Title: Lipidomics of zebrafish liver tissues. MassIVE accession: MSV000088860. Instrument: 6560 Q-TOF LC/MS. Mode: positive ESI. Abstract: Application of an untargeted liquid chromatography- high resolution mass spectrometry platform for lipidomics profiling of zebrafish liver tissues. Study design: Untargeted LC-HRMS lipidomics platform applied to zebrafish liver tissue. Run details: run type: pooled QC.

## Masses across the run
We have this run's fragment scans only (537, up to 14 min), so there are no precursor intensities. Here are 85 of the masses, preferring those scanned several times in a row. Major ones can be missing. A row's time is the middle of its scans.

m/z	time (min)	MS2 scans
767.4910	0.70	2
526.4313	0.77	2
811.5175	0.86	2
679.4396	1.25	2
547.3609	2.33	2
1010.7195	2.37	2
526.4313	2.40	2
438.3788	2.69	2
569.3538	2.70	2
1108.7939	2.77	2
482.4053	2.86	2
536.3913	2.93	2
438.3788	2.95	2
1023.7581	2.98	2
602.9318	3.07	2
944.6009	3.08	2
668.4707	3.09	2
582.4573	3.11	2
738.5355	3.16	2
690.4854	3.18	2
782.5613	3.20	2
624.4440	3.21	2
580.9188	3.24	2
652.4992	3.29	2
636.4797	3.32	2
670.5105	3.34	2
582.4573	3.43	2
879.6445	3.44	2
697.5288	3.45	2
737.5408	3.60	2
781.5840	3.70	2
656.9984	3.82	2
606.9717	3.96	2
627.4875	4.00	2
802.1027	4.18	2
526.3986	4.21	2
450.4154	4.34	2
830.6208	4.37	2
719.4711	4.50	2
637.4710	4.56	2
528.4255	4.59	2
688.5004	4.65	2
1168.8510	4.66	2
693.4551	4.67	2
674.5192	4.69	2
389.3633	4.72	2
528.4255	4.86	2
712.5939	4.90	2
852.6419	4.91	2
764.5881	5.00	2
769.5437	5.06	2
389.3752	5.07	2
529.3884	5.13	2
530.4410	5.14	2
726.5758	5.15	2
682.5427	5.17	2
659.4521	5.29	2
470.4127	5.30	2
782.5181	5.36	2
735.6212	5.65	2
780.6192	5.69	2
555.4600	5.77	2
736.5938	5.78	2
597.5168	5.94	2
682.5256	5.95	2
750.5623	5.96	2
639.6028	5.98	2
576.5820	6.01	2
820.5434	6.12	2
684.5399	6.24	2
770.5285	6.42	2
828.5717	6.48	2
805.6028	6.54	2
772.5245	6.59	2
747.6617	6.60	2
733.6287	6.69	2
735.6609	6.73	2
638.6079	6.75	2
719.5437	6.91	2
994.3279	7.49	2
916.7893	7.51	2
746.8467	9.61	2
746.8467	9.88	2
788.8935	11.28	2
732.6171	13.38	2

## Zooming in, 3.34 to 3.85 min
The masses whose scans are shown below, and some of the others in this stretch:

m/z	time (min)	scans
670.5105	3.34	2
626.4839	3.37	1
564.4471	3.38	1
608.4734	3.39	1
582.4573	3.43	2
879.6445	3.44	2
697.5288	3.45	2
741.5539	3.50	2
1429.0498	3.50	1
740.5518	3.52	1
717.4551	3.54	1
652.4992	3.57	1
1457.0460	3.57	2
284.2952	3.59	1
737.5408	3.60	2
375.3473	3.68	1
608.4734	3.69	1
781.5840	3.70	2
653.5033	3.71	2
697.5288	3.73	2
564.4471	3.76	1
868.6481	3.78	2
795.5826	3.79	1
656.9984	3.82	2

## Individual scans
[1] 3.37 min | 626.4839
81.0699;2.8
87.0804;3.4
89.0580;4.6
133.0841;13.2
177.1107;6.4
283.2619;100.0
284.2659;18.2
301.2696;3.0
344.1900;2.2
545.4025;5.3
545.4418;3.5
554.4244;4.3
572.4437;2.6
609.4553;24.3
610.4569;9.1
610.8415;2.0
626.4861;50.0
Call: [M+NH4]+ of C32H64O10; a weak lead is CCCCCCCCCCCCCCCC(=O)OCCOCCOCCOCCOCCOCCOCCOCCO or something close to it.
Fragment ions:
m/z 283.2619 C18H35O2+
m/z 545.4025 C30H57O8+
m/z 554.4244 C28H60NO9+ (loss of C4H8O)
m/z 609.4553 C32H65O10+ (loss of NH3)
m/z 626.4861 C32H68NO10+ precursor

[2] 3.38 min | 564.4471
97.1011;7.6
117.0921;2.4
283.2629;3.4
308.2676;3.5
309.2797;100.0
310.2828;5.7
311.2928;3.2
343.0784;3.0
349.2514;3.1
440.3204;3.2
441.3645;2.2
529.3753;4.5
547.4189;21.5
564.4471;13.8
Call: Likely CCCCCCCCC=CCCCCCCCC(=O)OCCOCCOCCOCCOCCOCCO or a close isomer (C30H58O8, [M+NH4]+).
Fragment ions:
m/z 97.1011 C7H13+
m/z 309.2797 C20H37O2+
m/z 547.4189 C30H59O8+ (loss of NH3)
m/z 564.4471 C30H62NO8+ precursor

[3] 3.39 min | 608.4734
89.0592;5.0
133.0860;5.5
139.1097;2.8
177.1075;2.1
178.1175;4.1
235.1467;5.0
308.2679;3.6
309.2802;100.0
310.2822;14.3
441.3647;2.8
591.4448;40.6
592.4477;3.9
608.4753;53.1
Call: Ion C32H66NO9+, likely [M+NH4]+ of C32H62O9; structure open. Class: Fatty Acyls.
Candidates for C32H62O9 [M+NH4]+, with the chance of each:
CCCCCCCCC=CCCCCCCCC(=O)OCCOCCOCCOCCOCCOCCOCCO (in silico), p=0.17
none of these, p=0.83
Fragment ions:
m/z 235.1467 C18H19+
m/z 309.2802 C20H37O2+
m/z 591.4448 C32H63O9+ (loss of NH3)
m/z 608.4753 C32H66NO9+ precursor

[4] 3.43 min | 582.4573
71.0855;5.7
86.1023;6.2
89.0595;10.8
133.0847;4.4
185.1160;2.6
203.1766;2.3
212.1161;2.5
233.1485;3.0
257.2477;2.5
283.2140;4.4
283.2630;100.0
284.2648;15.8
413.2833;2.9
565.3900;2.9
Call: Likely CCCCCCCCCCCCCCCC(=O)OCCOCCOCCOCCOCCOCCOCCO or a close isomer (C30H60O9, [M+NH4]+). Class: Fatty Acyls.
Fragment ions:
m/z 71.0855 C5H11+
m/z 89.0595 C4H9O2+
m/z 133.0847 C6H13O3+
m/z 283.2630 C18H35O2+

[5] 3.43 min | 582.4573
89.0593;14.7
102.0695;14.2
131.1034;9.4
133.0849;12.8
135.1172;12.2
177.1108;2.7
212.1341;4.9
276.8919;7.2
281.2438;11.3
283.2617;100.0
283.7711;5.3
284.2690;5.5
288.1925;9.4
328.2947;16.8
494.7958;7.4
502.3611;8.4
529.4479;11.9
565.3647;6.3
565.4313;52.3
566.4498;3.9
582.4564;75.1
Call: Fragments with one fitting formula: 135.1172 C10H15+, 89.0593 C4H9O2+. Formula: undetermined. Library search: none.

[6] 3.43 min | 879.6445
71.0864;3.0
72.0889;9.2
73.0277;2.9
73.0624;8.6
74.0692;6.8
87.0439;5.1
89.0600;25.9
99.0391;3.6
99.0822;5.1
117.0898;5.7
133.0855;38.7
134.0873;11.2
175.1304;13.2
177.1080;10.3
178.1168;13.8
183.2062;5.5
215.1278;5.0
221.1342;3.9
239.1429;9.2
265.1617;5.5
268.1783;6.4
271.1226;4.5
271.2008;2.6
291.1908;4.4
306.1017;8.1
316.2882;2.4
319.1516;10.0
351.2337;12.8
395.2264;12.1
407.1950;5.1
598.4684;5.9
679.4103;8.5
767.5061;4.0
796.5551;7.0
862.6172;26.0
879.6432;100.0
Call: Fragments with one fitting formula: 89.0600 C4H9O2+, 87.0439 C4H7O2+, 73.0277 C3H5O2+, 71.0864 C5H11+. Formula: undetermined. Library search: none.

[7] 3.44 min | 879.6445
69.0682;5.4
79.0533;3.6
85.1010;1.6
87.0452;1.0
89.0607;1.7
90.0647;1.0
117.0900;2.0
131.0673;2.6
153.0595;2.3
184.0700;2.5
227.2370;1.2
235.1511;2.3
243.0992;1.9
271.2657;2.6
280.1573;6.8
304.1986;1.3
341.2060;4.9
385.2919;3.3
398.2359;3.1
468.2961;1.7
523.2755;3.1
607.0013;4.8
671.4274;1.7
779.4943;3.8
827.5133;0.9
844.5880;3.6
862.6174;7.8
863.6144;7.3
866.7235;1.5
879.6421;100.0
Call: Fragments with one fitting formula: 89.0607 C4H9O2+, 85.1010 C6H13+. Formula: undetermined. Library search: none.

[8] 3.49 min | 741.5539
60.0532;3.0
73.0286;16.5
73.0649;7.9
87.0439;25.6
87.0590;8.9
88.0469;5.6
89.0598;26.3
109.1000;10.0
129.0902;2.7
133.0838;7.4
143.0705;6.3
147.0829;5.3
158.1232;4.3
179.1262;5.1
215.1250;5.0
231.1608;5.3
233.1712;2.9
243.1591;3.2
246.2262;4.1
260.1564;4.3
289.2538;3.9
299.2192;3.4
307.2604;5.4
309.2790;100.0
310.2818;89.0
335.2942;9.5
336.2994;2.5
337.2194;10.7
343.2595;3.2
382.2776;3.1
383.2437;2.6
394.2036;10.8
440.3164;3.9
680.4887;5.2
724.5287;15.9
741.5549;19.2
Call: Fragments with one fitting formula: 143.0705 C7H11O3+, 89.0598 C4H9O2+, 87.0439 C4H7O2+, 73.0286 C3H5O2+. Candidate ion formulas, none certain: C41H74N4NaO6+, score 0.10. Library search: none.

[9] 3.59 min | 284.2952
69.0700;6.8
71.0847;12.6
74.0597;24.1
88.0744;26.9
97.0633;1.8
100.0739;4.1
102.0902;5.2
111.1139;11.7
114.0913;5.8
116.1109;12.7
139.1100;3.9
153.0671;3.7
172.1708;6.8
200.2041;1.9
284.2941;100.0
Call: Fragments with one fitting formula: 74.0597 C3H8NO+, 71.0847 C5H11+, 69.0700 C5H9+. Formula: undetermined. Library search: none.

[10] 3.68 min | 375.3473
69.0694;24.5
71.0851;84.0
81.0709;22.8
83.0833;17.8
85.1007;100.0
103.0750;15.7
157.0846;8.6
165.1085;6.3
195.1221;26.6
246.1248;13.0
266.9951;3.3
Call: Fragments with one fitting formula: 85.1007 C6H13+, 71.0851 C5H11+, 69.0694 C5H9+. Formula: undetermined. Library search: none.

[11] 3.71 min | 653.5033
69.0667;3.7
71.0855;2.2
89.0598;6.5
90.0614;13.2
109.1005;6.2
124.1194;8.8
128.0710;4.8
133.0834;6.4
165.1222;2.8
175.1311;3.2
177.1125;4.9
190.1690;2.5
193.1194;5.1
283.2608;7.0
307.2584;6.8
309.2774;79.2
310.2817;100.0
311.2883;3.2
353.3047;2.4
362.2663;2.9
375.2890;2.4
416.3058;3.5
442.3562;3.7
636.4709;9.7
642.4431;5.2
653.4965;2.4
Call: Fragments with one fitting formula: 109.1005 C8H13+, 89.0598 C4H9O2+. Formula: undetermined. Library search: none.

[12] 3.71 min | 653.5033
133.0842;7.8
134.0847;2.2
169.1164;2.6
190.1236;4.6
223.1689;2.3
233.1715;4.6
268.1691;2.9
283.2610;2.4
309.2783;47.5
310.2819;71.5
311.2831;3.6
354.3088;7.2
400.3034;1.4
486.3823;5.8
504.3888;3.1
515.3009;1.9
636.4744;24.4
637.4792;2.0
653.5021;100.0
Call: C37H66N4NaO4+ fits the precursor's mass; [M+Na]+ of C37H66N4O4. Structure not assigned.
Fragment ions:
m/z 190.1236 C12H16NO+
m/z 268.1691 C18H22NO+
m/z 309.2783 C20H37O2+
m/z 310.2819 C16H37N3NaO+
m/z 636.4744 C37H63N3NaO4+ (loss of NH3)
m/z 653.5021 C37H66N4NaO4+ precursor

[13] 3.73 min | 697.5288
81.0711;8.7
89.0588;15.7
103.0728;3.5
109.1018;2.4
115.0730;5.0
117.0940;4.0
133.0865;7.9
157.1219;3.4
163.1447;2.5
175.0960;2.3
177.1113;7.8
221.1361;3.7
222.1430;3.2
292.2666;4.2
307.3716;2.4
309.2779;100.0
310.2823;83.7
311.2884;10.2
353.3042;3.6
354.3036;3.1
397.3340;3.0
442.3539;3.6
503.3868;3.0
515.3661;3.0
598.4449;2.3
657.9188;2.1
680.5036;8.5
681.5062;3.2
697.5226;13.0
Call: Best ion formula, uncertain: C36H69N6O7+. This spectrum alone may not be enough to confirm it.
Candidates for C36H68N6O7 [M+H]+, with the chance of each:
CC(C)CC(N)C(=O)NC(CC(C)C)C(=O)NC(CC(C)C)C(=O)NC(CC(C)C)C(=O)NC(CC(C)C)C(=O)NC(CC(C)C)C(=O)O, p=0.18
none of these, p=0.82

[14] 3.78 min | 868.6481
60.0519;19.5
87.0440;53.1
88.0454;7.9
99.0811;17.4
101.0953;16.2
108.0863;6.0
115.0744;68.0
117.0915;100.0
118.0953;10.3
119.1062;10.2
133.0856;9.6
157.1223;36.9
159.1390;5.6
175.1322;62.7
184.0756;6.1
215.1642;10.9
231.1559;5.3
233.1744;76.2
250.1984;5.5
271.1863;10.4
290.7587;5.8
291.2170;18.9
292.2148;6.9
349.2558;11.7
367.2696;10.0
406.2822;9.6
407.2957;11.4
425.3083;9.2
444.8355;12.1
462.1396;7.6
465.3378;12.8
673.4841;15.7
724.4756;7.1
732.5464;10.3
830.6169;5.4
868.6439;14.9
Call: Fragments with one fitting formula: 119.1062 C6H15O2+, 117.0915 C6H13O2+, 99.0811 C6H11O+, 87.0440 C4H7O2+. Formula: undetermined. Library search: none.

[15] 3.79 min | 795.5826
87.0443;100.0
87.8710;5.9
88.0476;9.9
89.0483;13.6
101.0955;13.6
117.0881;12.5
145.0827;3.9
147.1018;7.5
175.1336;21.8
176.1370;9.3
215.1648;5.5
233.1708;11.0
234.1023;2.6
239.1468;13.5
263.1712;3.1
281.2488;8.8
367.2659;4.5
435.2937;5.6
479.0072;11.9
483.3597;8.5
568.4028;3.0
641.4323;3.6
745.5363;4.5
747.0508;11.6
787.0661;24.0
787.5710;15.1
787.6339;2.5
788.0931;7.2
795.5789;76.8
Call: Fragments with one fitting formula: 147.1018 C7H15O3+, 87.0443 C4H7O2+. Formula: undetermined. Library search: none.

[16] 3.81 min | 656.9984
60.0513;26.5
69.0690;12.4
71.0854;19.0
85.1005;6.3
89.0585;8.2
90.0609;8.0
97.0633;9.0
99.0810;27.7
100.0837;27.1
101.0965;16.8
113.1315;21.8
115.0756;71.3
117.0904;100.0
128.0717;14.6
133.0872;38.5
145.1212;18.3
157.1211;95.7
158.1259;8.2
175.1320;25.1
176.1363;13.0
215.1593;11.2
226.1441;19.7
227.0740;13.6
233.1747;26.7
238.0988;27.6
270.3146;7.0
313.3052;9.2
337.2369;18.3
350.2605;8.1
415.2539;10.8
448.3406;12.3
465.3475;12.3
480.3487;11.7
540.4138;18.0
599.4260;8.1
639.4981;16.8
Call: Fragments with one fitting formula: 115.0756 C6H11O2+, 113.1315 C8H17+, 101.0965 C6H13O+, 99.0810 C6H11O+, 85.1005 C6H13+, 71.0854 C5H11+, 69.0690 C5H9+. Formula: undetermined. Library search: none.

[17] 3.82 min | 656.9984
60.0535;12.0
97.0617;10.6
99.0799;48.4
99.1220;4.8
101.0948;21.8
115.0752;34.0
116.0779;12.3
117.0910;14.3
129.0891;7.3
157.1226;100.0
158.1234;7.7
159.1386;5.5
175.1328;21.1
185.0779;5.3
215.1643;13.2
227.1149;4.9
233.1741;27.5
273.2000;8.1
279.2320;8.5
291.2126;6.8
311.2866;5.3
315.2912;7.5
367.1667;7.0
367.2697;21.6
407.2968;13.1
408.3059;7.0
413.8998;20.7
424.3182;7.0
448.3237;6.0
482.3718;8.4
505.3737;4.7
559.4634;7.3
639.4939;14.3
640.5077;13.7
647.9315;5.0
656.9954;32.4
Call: Fragments with one fitting formula: 159.1386 C9H19O2+, 157.1226 C9H17O2+. Formula: undetermined. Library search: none.

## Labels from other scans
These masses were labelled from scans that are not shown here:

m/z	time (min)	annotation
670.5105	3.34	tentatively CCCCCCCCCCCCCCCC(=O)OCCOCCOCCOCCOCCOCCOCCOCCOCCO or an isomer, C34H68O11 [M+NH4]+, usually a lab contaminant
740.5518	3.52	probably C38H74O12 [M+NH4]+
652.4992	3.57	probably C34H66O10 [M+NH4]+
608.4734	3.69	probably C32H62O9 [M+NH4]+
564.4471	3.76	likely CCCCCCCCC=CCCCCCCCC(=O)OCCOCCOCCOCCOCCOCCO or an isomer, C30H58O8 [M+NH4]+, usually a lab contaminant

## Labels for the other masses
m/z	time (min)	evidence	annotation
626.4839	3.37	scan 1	tentatively CCCCCCCCCCCCCCCC(=O)OCCOCCOCCOCCOCCOCCOCCOCCO or an isomer, C32H64O10 [M+NH4]+, usually a lab contaminant
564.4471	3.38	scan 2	likely CCCCCCCCC=CCCCCCCCC(=O)OCCOCCOCCOCCOCCOCCO or an isomer, C30H58O8 [M+NH4]+, usually a lab contaminant
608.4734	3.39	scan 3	probably C32H62O9 [M+NH4]+
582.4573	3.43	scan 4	likely CCCCCCCCCCCCCCCC(=O)OCCOCCOCCOCCOCCOCCOCCO or an isomer, C30H60O9 [M+NH4]+, usually a lab contaminant
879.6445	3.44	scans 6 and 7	not assigned
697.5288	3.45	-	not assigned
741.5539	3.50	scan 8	not assigned
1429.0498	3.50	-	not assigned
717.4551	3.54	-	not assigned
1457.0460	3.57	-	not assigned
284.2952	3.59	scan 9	not assigned
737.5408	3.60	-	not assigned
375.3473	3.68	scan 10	not assigned
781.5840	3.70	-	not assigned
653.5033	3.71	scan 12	probably C37H66N4O4 [M+Na]+
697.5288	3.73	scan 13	tentatively C36H69N6O7+
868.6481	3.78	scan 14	not assigned
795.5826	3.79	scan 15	not assigned
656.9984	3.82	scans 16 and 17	not assigned